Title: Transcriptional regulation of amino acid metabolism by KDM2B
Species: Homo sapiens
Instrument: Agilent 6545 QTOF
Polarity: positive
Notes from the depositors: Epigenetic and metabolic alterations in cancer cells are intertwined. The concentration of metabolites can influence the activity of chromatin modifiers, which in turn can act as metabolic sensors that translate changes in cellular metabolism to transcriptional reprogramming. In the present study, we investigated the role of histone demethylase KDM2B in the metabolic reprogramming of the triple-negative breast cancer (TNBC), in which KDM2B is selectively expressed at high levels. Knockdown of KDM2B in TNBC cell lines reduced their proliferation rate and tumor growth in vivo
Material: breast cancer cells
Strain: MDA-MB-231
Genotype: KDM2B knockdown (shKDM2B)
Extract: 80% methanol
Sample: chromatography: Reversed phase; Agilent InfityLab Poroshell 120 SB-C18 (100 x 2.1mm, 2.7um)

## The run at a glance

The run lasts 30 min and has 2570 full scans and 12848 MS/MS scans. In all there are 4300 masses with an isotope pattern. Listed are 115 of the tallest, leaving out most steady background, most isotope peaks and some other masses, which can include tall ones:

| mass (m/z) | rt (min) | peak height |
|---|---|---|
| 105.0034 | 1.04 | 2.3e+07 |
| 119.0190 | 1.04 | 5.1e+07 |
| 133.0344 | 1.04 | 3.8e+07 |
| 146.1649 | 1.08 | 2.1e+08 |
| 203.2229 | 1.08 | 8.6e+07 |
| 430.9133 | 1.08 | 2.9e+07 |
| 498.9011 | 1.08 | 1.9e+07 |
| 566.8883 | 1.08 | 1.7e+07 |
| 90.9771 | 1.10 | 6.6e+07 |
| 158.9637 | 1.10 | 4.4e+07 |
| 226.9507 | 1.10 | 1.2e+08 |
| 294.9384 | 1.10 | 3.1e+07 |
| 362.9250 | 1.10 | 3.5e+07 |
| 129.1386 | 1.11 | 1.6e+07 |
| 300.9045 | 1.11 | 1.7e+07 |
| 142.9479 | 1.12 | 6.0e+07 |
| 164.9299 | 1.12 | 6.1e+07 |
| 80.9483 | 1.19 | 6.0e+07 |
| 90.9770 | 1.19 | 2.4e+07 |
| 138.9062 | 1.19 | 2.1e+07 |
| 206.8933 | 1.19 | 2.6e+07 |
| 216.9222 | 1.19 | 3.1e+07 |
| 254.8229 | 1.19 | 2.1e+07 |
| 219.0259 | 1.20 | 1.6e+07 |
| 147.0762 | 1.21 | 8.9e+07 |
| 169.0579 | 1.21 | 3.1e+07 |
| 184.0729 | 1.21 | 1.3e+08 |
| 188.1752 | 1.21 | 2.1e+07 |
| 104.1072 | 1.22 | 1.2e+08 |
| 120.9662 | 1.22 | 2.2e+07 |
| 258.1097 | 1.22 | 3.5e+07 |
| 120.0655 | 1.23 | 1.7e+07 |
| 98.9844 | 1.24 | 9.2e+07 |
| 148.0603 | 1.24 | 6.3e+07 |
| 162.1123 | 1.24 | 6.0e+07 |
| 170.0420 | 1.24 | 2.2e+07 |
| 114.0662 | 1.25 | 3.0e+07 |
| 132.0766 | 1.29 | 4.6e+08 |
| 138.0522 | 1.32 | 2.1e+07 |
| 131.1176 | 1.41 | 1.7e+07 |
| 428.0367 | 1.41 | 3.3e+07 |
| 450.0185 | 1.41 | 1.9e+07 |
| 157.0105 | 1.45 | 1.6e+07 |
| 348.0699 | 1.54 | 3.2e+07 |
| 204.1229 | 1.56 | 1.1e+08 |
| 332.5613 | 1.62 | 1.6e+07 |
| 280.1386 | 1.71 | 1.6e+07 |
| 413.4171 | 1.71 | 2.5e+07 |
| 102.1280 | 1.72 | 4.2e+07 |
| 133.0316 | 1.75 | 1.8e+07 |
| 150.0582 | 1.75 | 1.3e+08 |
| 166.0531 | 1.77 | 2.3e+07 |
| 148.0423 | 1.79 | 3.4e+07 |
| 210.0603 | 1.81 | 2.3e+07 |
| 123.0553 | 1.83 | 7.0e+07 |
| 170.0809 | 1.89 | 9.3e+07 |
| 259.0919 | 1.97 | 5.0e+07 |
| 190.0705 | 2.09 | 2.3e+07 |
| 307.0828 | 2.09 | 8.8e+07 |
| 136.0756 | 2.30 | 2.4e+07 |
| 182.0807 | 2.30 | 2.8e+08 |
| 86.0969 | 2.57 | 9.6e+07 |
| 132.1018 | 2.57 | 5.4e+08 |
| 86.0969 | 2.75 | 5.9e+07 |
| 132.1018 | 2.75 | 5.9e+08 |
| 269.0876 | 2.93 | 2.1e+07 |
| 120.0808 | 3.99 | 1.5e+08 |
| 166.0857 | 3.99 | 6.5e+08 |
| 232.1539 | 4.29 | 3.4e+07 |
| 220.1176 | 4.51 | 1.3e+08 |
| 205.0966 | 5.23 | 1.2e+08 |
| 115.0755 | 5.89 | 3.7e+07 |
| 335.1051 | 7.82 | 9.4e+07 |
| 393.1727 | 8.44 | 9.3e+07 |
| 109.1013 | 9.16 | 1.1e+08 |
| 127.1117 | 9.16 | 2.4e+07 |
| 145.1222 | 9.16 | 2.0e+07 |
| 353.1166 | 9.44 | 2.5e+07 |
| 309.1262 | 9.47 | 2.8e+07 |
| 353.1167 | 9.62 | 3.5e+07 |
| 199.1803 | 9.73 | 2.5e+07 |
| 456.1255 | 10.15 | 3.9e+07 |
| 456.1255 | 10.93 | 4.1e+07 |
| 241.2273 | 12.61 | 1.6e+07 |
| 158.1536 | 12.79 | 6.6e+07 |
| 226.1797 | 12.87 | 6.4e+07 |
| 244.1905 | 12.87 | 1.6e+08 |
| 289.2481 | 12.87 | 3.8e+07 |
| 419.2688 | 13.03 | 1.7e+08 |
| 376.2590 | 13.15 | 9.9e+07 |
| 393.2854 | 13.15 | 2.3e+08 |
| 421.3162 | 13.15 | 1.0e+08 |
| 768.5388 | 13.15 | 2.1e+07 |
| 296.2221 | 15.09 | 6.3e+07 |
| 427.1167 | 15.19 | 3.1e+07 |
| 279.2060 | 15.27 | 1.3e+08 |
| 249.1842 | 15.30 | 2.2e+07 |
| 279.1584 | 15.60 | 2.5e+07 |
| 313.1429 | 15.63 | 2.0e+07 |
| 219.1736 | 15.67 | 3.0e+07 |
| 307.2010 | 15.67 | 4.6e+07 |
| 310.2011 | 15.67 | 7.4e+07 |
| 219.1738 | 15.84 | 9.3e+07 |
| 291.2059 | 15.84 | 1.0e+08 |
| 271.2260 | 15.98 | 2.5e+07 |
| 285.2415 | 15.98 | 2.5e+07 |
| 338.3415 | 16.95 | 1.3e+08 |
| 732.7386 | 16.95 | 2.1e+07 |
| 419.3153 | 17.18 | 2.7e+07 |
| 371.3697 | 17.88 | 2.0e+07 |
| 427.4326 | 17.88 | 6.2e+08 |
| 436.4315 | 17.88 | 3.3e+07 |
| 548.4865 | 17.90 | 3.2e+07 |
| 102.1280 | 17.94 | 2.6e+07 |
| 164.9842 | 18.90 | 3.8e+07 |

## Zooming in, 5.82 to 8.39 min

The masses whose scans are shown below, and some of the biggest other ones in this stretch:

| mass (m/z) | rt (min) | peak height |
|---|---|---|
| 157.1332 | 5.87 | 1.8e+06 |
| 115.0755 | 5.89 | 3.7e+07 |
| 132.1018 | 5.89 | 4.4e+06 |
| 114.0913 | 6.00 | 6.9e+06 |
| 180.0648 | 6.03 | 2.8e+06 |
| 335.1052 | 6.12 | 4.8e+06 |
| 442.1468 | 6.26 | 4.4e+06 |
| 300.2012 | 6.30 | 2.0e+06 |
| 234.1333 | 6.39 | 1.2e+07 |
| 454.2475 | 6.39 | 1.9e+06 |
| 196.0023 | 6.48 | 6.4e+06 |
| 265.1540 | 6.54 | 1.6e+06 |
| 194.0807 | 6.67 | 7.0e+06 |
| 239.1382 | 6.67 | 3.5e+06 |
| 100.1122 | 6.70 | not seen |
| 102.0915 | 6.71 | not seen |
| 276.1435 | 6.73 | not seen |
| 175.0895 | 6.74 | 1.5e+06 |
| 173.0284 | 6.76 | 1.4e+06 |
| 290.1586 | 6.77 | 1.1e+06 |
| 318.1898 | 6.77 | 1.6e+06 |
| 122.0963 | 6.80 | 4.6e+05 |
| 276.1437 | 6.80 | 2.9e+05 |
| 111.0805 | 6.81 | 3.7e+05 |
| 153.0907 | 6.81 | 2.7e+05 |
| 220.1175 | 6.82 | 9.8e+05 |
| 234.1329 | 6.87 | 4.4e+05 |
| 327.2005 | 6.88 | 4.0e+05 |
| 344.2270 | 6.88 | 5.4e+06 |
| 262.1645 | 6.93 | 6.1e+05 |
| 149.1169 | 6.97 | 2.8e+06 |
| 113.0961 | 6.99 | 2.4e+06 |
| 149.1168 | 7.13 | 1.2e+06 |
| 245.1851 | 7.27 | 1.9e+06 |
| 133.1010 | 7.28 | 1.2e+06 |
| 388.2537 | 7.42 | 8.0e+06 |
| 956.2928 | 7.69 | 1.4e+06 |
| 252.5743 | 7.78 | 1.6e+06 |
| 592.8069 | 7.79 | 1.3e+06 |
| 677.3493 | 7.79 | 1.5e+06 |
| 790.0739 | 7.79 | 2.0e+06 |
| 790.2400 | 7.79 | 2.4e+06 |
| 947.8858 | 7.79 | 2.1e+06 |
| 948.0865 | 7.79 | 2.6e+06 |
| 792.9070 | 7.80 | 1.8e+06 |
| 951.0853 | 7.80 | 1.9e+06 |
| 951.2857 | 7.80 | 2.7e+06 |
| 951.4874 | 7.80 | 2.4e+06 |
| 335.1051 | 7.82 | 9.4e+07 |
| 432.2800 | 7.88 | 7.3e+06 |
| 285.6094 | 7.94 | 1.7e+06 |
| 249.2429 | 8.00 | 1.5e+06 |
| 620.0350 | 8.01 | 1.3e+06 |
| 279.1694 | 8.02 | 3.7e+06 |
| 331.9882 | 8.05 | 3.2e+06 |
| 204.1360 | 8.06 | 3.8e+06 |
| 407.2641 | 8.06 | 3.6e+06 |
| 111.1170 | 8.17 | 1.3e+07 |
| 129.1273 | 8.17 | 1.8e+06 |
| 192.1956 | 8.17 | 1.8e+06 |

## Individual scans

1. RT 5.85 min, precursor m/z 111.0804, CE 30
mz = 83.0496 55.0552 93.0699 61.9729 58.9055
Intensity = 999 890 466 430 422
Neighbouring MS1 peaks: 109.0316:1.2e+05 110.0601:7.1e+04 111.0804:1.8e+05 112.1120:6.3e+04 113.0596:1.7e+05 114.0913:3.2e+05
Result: The ion is C7H11O+.
Peak formulas, by exact mass: 55.0552 = C4H7+ loss of C3H4O | 83.0496 = C5H7O+ loss of C2H4 | 93.0699 = C7H9+ loss of H2O
Possible structures (probability): hepta-1,2,5-trien-4-ol, C=C=CC(O)C=CC as [M+H]+: 0.08 | Ethyl 4-pentenoate, C=CCCC(=O)OCC as [M+H-H2O]+: 0.04 | other: 0.88

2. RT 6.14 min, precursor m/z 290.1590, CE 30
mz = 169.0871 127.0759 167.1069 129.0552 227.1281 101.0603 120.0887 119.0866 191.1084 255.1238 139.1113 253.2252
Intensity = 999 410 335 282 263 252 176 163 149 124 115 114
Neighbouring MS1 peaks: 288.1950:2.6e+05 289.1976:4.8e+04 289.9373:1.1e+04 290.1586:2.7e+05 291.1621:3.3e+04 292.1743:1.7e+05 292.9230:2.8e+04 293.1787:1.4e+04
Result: Ion C13H24NO6+, likely [M+NH4]+ of C13H20O6; structure open.
Peak formulas, by exact mass: 101.0603 = C5H9O2+ | 119.0866 = C9H11+ | 127.0759 = C7H11O2+ | 129.0552 = C6H9O3+ | 139.1113 = C9H15O+ | 167.1069 = C10H15O2+ | 169.0871 = C9H13O3+ | 227.1281 = C12H19O4+ loss of CH5NO2 | 255.1238 = C13H19O5+ loss of H2O + NH3
Possible structures for C13H20O6 [M+NH4]+ (probability): 6,8-dioxotridecanedioic acid, O=C(O)CCCCC(=O)CC(=O)CCCCC(=O)O: 0.41 | other: 0.59

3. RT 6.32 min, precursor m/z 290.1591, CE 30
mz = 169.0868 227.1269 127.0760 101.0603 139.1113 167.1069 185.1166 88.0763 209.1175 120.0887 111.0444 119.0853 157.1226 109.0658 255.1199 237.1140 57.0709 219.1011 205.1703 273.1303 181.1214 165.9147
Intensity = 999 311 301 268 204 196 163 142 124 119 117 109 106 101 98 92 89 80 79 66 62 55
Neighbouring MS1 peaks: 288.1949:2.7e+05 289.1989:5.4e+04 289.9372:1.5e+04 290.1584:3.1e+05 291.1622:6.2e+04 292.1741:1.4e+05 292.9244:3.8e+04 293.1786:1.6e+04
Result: Ion C13H24NO6+, likely [M+NH4]+ of C13H20O6; structure open.
Peak formulas, by exact mass: 57.0709 = C4H9+ | 101.0603 = C5H9O2+ | 109.0658 = C7H9O+ | 111.0444 = C6H7O2+ | 119.0853 = C9H11+ | 127.0760 = C7H11O2+ | 139.1113 = C9H15O+ | 157.1226 = C9H17O2+ | 167.1069 = C10H15O2+ | 169.0868 = C9H13O3+ | 209.1175 = C12H17O3+
Possible structures for C13H20O6 [M+NH4]+ (probability): 6,8-dioxotridecanedioic acid, O=C(O)CCCCC(=O)CC(=O)CCCCC(=O)O: 0.05 | CCC1CC(=O)OC(C)CC(=O)OC(C)CC(=O)O1: 0.03 | CC(C)(CC(=O)CC(=O)CC(C)(C)C(=O)O)C(=O)O (in silico): 0.03 | other: 0.89

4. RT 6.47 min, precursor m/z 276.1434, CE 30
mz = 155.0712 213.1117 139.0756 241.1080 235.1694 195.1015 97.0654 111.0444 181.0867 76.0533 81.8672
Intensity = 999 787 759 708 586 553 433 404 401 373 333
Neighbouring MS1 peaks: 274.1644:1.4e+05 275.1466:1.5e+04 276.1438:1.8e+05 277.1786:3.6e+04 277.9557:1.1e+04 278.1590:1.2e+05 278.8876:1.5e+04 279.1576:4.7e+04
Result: Ion C12H22NO6+, likely [M+NH4]+ of C12H18O6; structure open.
Peak formulas, by exact mass: 97.0654 = C6H9O+ | 111.0444 = C6H7O2+ | 139.0756 = C8H11O2+ | 155.0712 = C8H11O3+ | 181.0867 = C10H13O3+ | 195.1015 = C11H15O3+ | 241.1080 = C12H17O5+ loss of H2O + NH3

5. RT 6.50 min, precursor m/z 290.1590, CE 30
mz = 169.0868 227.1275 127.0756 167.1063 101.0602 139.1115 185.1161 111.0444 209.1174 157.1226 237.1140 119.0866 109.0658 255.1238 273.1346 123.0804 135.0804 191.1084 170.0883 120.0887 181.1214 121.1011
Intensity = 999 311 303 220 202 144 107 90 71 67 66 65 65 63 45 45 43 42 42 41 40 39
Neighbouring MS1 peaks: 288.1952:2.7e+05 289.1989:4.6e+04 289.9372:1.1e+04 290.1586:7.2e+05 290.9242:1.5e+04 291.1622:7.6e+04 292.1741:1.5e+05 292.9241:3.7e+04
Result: Ion C13H24NO6+, likely [M+NH4]+ of C13H20O6; structure open.
Peak formulas, by exact mass: 101.0602 = C5H9O2+ | 109.0658 = C7H9O+ | 111.0444 = C6H7O2+ | 119.0866 = C9H11+ | 123.0804 = C8H11O+ | 127.0756 = C7H11O2+ | 135.0804 = C9H11O+ | 139.1115 = C9H15O+ | 157.1226 = C9H17O2+ | 167.1063 = C10H15O2+ | 169.0868 = C9H13O3+ | 209.1174 = C12H17O3+ | 255.1238 = C13H19O5+ loss of H2O + NH3 | 273.1346 = C13H21O6+ loss of NH3
Possible structures for C13H20O6 [M+NH4]+ (probability): 6,8-dioxotridecanedioic acid, O=C(O)CCCCC(=O)CC(=O)CCCCC(=O)O: 0.05 | CCC1CC(=O)OC(C)CC(=O)OC(C)CC(=O)O1: 0.03 | CC(C)(CC(=O)CC(=O)CC(C)(C)C(=O)O)C(=O)O (in silico): 0.03 | other: 0.89

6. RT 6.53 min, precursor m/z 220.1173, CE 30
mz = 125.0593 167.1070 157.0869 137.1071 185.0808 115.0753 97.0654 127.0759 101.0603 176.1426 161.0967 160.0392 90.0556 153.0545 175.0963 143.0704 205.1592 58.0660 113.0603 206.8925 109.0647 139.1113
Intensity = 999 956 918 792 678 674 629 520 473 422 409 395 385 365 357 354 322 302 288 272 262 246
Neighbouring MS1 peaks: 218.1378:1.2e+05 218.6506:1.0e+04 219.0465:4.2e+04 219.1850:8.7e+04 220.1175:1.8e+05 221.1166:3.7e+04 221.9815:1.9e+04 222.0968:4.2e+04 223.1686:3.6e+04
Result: The ion is C9H18NO5+.
Peak formulas, by exact mass: 97.0654 = C6H9O+ | 101.0603 = C5H9O2+ | 109.0647 = C7H9O+ | 113.0603 = C6H9O2+ | 115.0753 = C6H11O2+ | 125.0593 = C7H9O2+ | 127.0759 = C7H11O2+ loss of C2H7NO3 | 143.0704 = C7H11O3+ loss of C2H7NO2 | 153.0545 = C8H9O3+ | 157.0869 = C8H13O3+ loss of CH5NO2 | 175.0963 = C8H15O4+ loss of CH3NO | 185.0808 = C9H13O4+ loss of H2O + NH3

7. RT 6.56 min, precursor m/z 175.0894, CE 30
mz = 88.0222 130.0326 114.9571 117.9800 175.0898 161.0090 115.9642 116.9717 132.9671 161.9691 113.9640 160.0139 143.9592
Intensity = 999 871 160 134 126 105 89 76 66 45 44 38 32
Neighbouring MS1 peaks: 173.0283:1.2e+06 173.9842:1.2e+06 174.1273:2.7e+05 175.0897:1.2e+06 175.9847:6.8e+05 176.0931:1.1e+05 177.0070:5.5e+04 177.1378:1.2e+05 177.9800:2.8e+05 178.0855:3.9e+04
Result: Ion C7H15N2OS+, likely [M+H]+ of C7H14N2OS; structure open.
Peak formulas, by exact mass: 88.0222 = C3H6NS+ loss of C4H9NO | 130.0326 = C5H8NOS+ loss of C2H7N | 175.0898 = C7H15N2OS+ precursor
Possible structures for C7H14N2OS [M+H]+ (probability): N,N-dimethylmorpholine-4-carbothioamide, CN(C)C(=S)N1CCOCC1: 0.37 | other: 0.63

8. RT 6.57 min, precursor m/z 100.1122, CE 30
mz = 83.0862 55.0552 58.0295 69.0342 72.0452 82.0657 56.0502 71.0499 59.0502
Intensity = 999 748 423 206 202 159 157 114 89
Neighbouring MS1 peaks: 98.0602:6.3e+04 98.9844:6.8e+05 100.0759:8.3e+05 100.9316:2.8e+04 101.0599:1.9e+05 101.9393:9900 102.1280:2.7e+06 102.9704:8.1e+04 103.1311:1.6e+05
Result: The ion is C6H14N+.
Peak formulas, by exact mass: 55.0552 = C4H7+ loss of C2H7N | 56.0502 = C3H6N+ loss of C3H8 | 83.0862 = C6H11+ loss of NH3

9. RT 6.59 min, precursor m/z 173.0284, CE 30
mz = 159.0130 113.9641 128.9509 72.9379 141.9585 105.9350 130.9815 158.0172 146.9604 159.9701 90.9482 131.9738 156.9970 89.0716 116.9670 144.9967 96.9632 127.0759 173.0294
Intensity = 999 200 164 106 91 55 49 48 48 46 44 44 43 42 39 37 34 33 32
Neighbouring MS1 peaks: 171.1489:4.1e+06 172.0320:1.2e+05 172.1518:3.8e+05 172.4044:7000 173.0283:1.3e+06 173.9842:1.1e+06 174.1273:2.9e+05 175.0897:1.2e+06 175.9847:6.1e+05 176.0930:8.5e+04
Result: Reads as inorganic or metal-containing ion.

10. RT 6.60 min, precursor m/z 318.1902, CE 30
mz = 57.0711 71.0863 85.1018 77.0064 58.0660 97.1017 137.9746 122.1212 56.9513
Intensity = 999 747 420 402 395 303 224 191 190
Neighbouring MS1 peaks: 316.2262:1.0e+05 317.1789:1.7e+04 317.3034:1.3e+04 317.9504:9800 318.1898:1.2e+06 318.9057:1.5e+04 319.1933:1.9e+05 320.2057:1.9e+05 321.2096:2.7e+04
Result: Tentative composition C15H28NO6+. A better scan would help confirm this.
Peak formulas, by exact mass: 57.0711 = C4H9+ | 58.0660 = C3H8N+ | 71.0863 = C5H11+ | 85.1018 = C6H13+ | 97.1017 = C7H13+

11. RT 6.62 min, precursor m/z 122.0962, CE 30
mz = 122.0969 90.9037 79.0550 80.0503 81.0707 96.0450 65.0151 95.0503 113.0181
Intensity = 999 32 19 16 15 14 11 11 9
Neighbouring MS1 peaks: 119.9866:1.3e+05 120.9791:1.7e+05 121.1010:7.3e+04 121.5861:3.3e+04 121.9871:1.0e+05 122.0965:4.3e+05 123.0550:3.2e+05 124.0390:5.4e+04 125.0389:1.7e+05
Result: The ion is C8H12N+.

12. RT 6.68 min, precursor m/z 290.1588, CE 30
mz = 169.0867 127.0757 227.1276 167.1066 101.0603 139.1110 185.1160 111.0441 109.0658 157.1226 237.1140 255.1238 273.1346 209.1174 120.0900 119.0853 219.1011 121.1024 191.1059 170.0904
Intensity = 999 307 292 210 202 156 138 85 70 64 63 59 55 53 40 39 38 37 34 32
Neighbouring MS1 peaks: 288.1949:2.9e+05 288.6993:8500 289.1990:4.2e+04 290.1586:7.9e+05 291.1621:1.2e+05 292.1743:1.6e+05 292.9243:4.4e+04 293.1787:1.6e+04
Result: Ion C13H24NO6+, likely [M+NH4]+ of C13H20O6; structure open.
Peak formulas, by exact mass: 101.0603 = C5H9O2+ | 109.0658 = C7H9O+ | 111.0441 = C6H7O2+ | 127.0757 = C7H11O2+ | 157.1226 = C9H17O2+ | 167.1066 = C10H15O2+ | 169.0867 = C9H13O3+ | 209.1174 = C12H17O3+ | 227.1276 = C12H19O4+ loss of CH5NO2 | 255.1238 = C13H19O5+ loss of H2O + NH3 | 273.1346 = C13H21O6+ loss of NH3
Possible structures for C13H20O6 [M+NH4]+ (probability): 6,8-dioxotridecanedioic acid, O=C(O)CCCCC(=O)CC(=O)CCCCC(=O)O: 0.05 | CCC1CC(=O)OC(C)CC(=O)OC(C)CC(=O)O1: 0.03 | CC(C)(CC(=O)CC(=O)CC(C)(C)C(=O)O)C(=O)O (in silico): 0.03 | other: 0.89

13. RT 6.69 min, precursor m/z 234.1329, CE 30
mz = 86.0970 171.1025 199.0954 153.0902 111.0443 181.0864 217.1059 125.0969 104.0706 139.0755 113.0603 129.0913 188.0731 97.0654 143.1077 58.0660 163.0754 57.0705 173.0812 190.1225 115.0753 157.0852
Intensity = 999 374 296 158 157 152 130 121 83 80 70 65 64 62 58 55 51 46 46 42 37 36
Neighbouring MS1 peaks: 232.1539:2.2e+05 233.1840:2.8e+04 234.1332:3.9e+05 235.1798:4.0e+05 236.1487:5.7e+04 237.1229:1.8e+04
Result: The ion is C10H20NO5+.
Peak formulas, by exact mass: 57.0705 = C4H9+ | 97.0654 = C6H9O+ | 111.0443 = C6H7O2+ | 113.0603 = C6H9O2+ | 125.0969 = C8H13O+ | 129.0913 = C7H13O2+ | 139.0755 = C8H11O2+ | 143.1077 = C8H15O2+ loss of C2H5NO3 | 163.0754 = C10H11O2+ | 171.1025 = C9H15O3+ loss of CH5NO2 | 173.0812 = C8H13O4+ loss of C2H7NO | 181.0864 = C10H13O3+ loss of 2 H2O + NH3

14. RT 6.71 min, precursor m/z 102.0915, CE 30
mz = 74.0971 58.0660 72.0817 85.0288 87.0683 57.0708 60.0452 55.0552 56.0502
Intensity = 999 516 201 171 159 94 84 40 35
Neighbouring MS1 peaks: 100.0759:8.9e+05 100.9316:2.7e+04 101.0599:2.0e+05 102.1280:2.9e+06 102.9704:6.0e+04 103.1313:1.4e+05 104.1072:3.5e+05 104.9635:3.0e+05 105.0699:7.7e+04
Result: The ion is C5H12NO+.
Peak formulas, by exact mass: 57.0708 = C4H9+ loss of CH3NO | 58.0660 = C3H8N+ loss of C2H4O | 60.0452 = C2H6NO+ loss of C3H6 | 72.0817 = C4H10N+ loss of CH2O | 74.0971 = C4H12N+ loss of CO

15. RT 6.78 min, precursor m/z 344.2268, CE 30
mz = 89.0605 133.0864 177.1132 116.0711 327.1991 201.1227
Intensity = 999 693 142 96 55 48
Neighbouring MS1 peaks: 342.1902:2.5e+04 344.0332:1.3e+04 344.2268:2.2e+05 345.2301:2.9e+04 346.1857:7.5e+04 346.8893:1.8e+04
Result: Best structure, with high confidence: heptaethylene glycol, OCCOCCOCCOCCOCCOCCOCCO (C14H30O8, [M+NH4]+). Likely class: Organooxygen compounds.
Peak formulas, by exact mass: 89.0605 = C4H9O2+ (*CCOCCO) | 133.0864 = C6H13O3+ (*CCOCCOCCO) | 177.1132 = C8H17O4+ (*CCOCCOCCOCCO)
Possible structures for C14H30O8 [M+NH4]+ (probability): heptaethylene glycol, OCCOCCOCCOCCOCCOCCOCCO: 0.94 | other: 0.06

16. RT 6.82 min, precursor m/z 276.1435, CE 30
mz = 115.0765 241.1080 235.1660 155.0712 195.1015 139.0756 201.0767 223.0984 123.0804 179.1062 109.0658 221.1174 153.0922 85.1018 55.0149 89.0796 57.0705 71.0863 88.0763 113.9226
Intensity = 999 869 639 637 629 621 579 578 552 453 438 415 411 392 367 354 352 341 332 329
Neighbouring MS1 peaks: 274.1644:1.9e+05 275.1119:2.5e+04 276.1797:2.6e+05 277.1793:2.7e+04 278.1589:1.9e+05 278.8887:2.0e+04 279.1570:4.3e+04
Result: The ion is C12H22NO6+.
Peak formulas, by exact mass: 57.0705 = C4H9+ | 71.0863 = C5H11+ | 85.1018 = C6H13+ | 109.0658 = C7H9O+ | 115.0765 = C6H11O2+ | 123.0804 = C8H11O+ | 139.0756 = C8H11O2+ | 153.0922 = C9H13O2+ | 155.0712 = C8H11O3+ | 195.1015 = C11H15O3+ | 201.0767 = C9H13O5+ loss of C3H9NO | 241.1080 = C12H17O5+ loss of H2O + NH3

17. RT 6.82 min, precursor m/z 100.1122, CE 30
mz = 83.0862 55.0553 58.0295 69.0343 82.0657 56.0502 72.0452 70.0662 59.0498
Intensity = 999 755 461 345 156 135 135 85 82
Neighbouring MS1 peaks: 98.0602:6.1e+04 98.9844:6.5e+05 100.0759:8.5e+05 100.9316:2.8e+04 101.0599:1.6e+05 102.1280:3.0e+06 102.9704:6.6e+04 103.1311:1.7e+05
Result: Ion C6H14N+, likely [M+H]+ of C6H13N; structure open.
Peak formulas, by exact mass: 55.0553 = C4H7+ loss of C2H7N | 56.0502 = C3H6N+ loss of C3H8 | 70.0662 = C4H8N+ loss of C2H6 | 83.0862 = C6H11+ loss of NH3
Possible structures for C6H13N [M+H]+ (probability): Cyclohexylamine, NC1CCCCC1: 0.27 | other: 0.73

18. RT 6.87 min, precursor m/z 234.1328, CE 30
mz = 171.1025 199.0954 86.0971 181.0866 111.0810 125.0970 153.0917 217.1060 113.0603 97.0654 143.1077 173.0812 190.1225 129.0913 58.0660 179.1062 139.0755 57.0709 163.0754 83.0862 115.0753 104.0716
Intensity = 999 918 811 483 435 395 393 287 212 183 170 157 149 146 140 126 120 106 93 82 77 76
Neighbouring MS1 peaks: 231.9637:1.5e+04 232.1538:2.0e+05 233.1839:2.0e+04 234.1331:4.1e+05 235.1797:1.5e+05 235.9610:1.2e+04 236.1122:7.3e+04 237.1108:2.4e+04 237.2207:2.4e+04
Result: The ion is C10H20NO5+.
Peak formulas, by exact mass: 57.0709 = C4H9+ | 83.0862 = C6H11+ | 97.0654 = C6H9O+ | 111.0810 = C7H11O+ | 113.0603 = C6H9O2+ | 115.0753 = C6H11O2+ | 125.0970 = C8H13O+ | 129.0913 = C7H13O2+ | 139.0755 = C8H11O2+ | 143.1077 = C8H15O2+ loss of C2H5NO3 | 153.0917 = C9H13O2+ | 163.0754 = C10H11O2+ | 171.1025 = C9H15O3+ loss of CH5NO2 | 173.0812 = C8H13O4+ loss of C2H7NO | 181.0866 = C10H13O3+ loss of 2 H2O + NH3

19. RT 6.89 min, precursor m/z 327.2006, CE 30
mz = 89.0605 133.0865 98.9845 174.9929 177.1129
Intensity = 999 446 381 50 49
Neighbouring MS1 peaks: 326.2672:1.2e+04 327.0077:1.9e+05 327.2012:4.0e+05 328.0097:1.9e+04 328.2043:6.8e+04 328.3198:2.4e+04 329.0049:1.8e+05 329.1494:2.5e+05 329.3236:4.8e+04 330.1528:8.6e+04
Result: Appears at about the same time as scan 15, and together they fit one molecule, C14H30O8, as [M+NH4]+ there and [M+H]+ here. Best structure, with high confidence: heptaethylene glycol, OCCOCCOCCOCCOCCOCCOCCO (C14H30O8, [M+H]+). Likely class: Organooxygen compounds.
Peak formulas, by exact mass: 89.0605 = C4H9O2+ (*CCOCCO) | 133.0865 = C6H13O3+ (*CCOCCOCCO) | 177.1129 = C8H17O4+ (*CCOCCOCCOCCO)
Possible structures for C14H30O8 [M+H]+ (probability): heptaethylene glycol, OCCOCCOCCOCCOCCOCCOCCO: 0.95 | other: 0.05

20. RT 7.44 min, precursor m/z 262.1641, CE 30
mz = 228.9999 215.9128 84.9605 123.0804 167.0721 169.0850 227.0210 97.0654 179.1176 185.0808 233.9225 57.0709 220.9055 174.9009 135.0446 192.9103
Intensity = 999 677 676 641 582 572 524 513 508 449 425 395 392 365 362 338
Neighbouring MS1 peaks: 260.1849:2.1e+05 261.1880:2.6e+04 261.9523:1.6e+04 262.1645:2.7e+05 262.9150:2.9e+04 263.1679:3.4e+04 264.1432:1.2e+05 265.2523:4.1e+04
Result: The ion is C12H24NO5+. A better scan would help confirm this.

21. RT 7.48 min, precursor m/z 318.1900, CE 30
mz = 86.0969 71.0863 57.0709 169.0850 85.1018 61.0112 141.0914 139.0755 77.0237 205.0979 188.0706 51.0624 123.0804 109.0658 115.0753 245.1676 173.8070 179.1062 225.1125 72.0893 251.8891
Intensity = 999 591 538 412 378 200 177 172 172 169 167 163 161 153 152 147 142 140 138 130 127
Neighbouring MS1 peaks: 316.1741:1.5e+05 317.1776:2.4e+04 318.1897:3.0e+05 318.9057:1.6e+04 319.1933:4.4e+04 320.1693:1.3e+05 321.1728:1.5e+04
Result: Tentative composition C15H28NO6+. A better scan would help confirm this.
Peak formulas, by exact mass: 57.0709 = C4H9+ | 71.0863 = C5H11+ | 77.0237 = C2H5O3+ | 85.1018 = C6H13+ | 86.0969 = C5H12N+ | 109.0658 = C7H9O+ | 115.0753 = C6H11O2+ | 123.0804 = C8H11O+ | 139.0755 = C8H11O2+ | 141.0914 = C8H13O2+ | 225.1125 = C12H17O4+

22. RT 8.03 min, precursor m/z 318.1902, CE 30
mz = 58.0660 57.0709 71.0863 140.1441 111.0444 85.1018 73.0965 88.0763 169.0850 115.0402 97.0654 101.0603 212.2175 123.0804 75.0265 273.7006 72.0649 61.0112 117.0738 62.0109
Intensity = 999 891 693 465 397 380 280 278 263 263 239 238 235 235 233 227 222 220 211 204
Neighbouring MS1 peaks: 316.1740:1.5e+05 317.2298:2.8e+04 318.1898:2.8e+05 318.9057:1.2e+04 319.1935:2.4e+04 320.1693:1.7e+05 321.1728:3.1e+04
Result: Tentative composition C15H28NO6+. A better scan would help confirm this.
Peak formulas, by exact mass: 57.0709 = C4H9+ | 58.0660 = C3H8N+ | 71.0863 = C5H11+ | 85.1018 = C6H13+ | 88.0763 = C4H10NO+ | 97.0654 = C6H9O+ | 101.0603 = C5H9O2+ | 111.0444 = C6H7O2+ | 115.0402 = C5H7O3+ | 123.0804 = C8H11O+ | 140.1441 = C9H18N+

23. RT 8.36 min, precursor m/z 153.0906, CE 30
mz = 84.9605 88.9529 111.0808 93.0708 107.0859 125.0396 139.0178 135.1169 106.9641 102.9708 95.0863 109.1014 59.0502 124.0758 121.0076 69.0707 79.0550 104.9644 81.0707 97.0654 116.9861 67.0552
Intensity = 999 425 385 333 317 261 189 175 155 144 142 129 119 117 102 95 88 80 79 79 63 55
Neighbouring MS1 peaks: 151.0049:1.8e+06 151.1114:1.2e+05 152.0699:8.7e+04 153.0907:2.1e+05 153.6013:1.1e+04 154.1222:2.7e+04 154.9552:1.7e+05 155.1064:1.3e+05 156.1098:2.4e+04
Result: Ion C9H13O2+, likely [M+H]+ of C9H12O2; structure open. Some main peaks are unassigned, so the spectrum may be mixed.

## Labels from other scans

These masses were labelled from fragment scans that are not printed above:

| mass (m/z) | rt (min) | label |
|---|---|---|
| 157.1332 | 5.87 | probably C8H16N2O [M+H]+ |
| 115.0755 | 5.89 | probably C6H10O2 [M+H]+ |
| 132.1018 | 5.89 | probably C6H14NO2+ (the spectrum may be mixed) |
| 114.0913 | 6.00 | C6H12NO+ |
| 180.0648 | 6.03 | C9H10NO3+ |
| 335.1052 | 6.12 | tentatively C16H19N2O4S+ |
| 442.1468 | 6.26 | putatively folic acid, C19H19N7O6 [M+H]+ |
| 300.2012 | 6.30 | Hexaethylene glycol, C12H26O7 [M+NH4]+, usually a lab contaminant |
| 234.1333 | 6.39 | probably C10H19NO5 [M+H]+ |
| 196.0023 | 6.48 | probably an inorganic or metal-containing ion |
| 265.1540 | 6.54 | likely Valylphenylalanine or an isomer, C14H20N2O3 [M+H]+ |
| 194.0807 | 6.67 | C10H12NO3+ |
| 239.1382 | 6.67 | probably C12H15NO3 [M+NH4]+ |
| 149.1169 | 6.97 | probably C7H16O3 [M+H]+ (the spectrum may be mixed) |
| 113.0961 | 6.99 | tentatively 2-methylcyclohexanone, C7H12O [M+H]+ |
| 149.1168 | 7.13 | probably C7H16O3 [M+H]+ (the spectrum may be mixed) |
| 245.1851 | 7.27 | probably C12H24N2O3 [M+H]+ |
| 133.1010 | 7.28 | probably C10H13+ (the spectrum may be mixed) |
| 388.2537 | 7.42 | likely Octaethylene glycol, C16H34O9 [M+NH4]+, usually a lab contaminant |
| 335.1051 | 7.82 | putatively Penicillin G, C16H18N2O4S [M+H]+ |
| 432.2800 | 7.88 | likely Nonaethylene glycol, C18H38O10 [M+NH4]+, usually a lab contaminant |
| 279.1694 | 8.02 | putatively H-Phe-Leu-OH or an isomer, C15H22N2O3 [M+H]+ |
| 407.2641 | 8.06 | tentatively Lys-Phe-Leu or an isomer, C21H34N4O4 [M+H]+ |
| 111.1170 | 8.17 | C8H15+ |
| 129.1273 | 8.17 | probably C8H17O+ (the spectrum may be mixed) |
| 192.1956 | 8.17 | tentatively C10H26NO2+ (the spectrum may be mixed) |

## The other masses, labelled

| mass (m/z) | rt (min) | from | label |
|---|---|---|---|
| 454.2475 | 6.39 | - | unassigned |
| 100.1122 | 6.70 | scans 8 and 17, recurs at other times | probably C6H13N [M+H]+ (not in the survey scan, so doubtful) (perhaps background, or a peak's tail) |
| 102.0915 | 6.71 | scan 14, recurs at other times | C5H12NO+ (not in the survey scan, so doubtful) (perhaps background, or a peak's tail) |
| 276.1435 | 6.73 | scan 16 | C12H22NO6+ (not in the survey scan, so doubtful) |
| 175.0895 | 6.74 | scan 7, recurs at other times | probably C7H14N2OS [M+H]+ (perhaps background, or a peak's tail) |
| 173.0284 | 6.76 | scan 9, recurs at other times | probably an inorganic or metal-containing ion (perhaps background, or a peak's tail) |
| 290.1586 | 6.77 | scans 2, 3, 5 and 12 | probably C13H20O6 [M+NH4]+ |
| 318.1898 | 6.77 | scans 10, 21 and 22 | tentatively C15H28NO6+ |
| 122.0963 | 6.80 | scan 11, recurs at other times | probably C8H12N+ (perhaps background, or a peak's tail) |
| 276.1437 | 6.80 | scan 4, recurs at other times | probably C12H18O6 [M+NH4]+ (perhaps background, or a peak's tail) |
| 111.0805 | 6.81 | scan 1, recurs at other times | C7H11O+ (perhaps background, or a peak's tail) |
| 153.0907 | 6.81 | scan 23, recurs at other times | probably C9H12O2 [M+H]+ (the spectrum may be mixed) (perhaps background, or a peak's tail) |
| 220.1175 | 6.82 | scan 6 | C9H18NO5+ |
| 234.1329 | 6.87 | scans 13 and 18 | C10H20NO5+ |
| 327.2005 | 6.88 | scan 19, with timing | probably [M+H]+ of the molecule that gives 344.2270 (heptaethylene glycol), usually a lab contaminant |
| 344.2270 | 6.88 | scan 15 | heptaethylene glycol, C14H30O8 [M+NH4]+, usually a lab contaminant |
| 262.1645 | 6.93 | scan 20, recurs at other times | probably C12H24NO5+ (perhaps background, or a peak's tail) |
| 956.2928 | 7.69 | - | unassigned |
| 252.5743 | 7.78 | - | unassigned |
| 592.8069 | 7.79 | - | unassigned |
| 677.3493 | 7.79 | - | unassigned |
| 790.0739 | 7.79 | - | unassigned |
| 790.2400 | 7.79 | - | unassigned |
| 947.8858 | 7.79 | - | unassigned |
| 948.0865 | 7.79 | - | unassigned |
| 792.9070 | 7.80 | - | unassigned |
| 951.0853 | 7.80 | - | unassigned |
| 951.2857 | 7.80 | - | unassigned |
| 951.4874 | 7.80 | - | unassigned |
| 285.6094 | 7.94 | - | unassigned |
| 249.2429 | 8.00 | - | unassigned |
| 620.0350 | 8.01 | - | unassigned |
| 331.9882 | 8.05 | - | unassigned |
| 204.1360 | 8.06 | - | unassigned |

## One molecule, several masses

- At 6.88 min, 2 masses probably come from one molecule, heptaethylene glycol (C14H30O8), usually a lab contaminant: 344.2270 [M+NH4]+ and 327.2005 [M+H]+.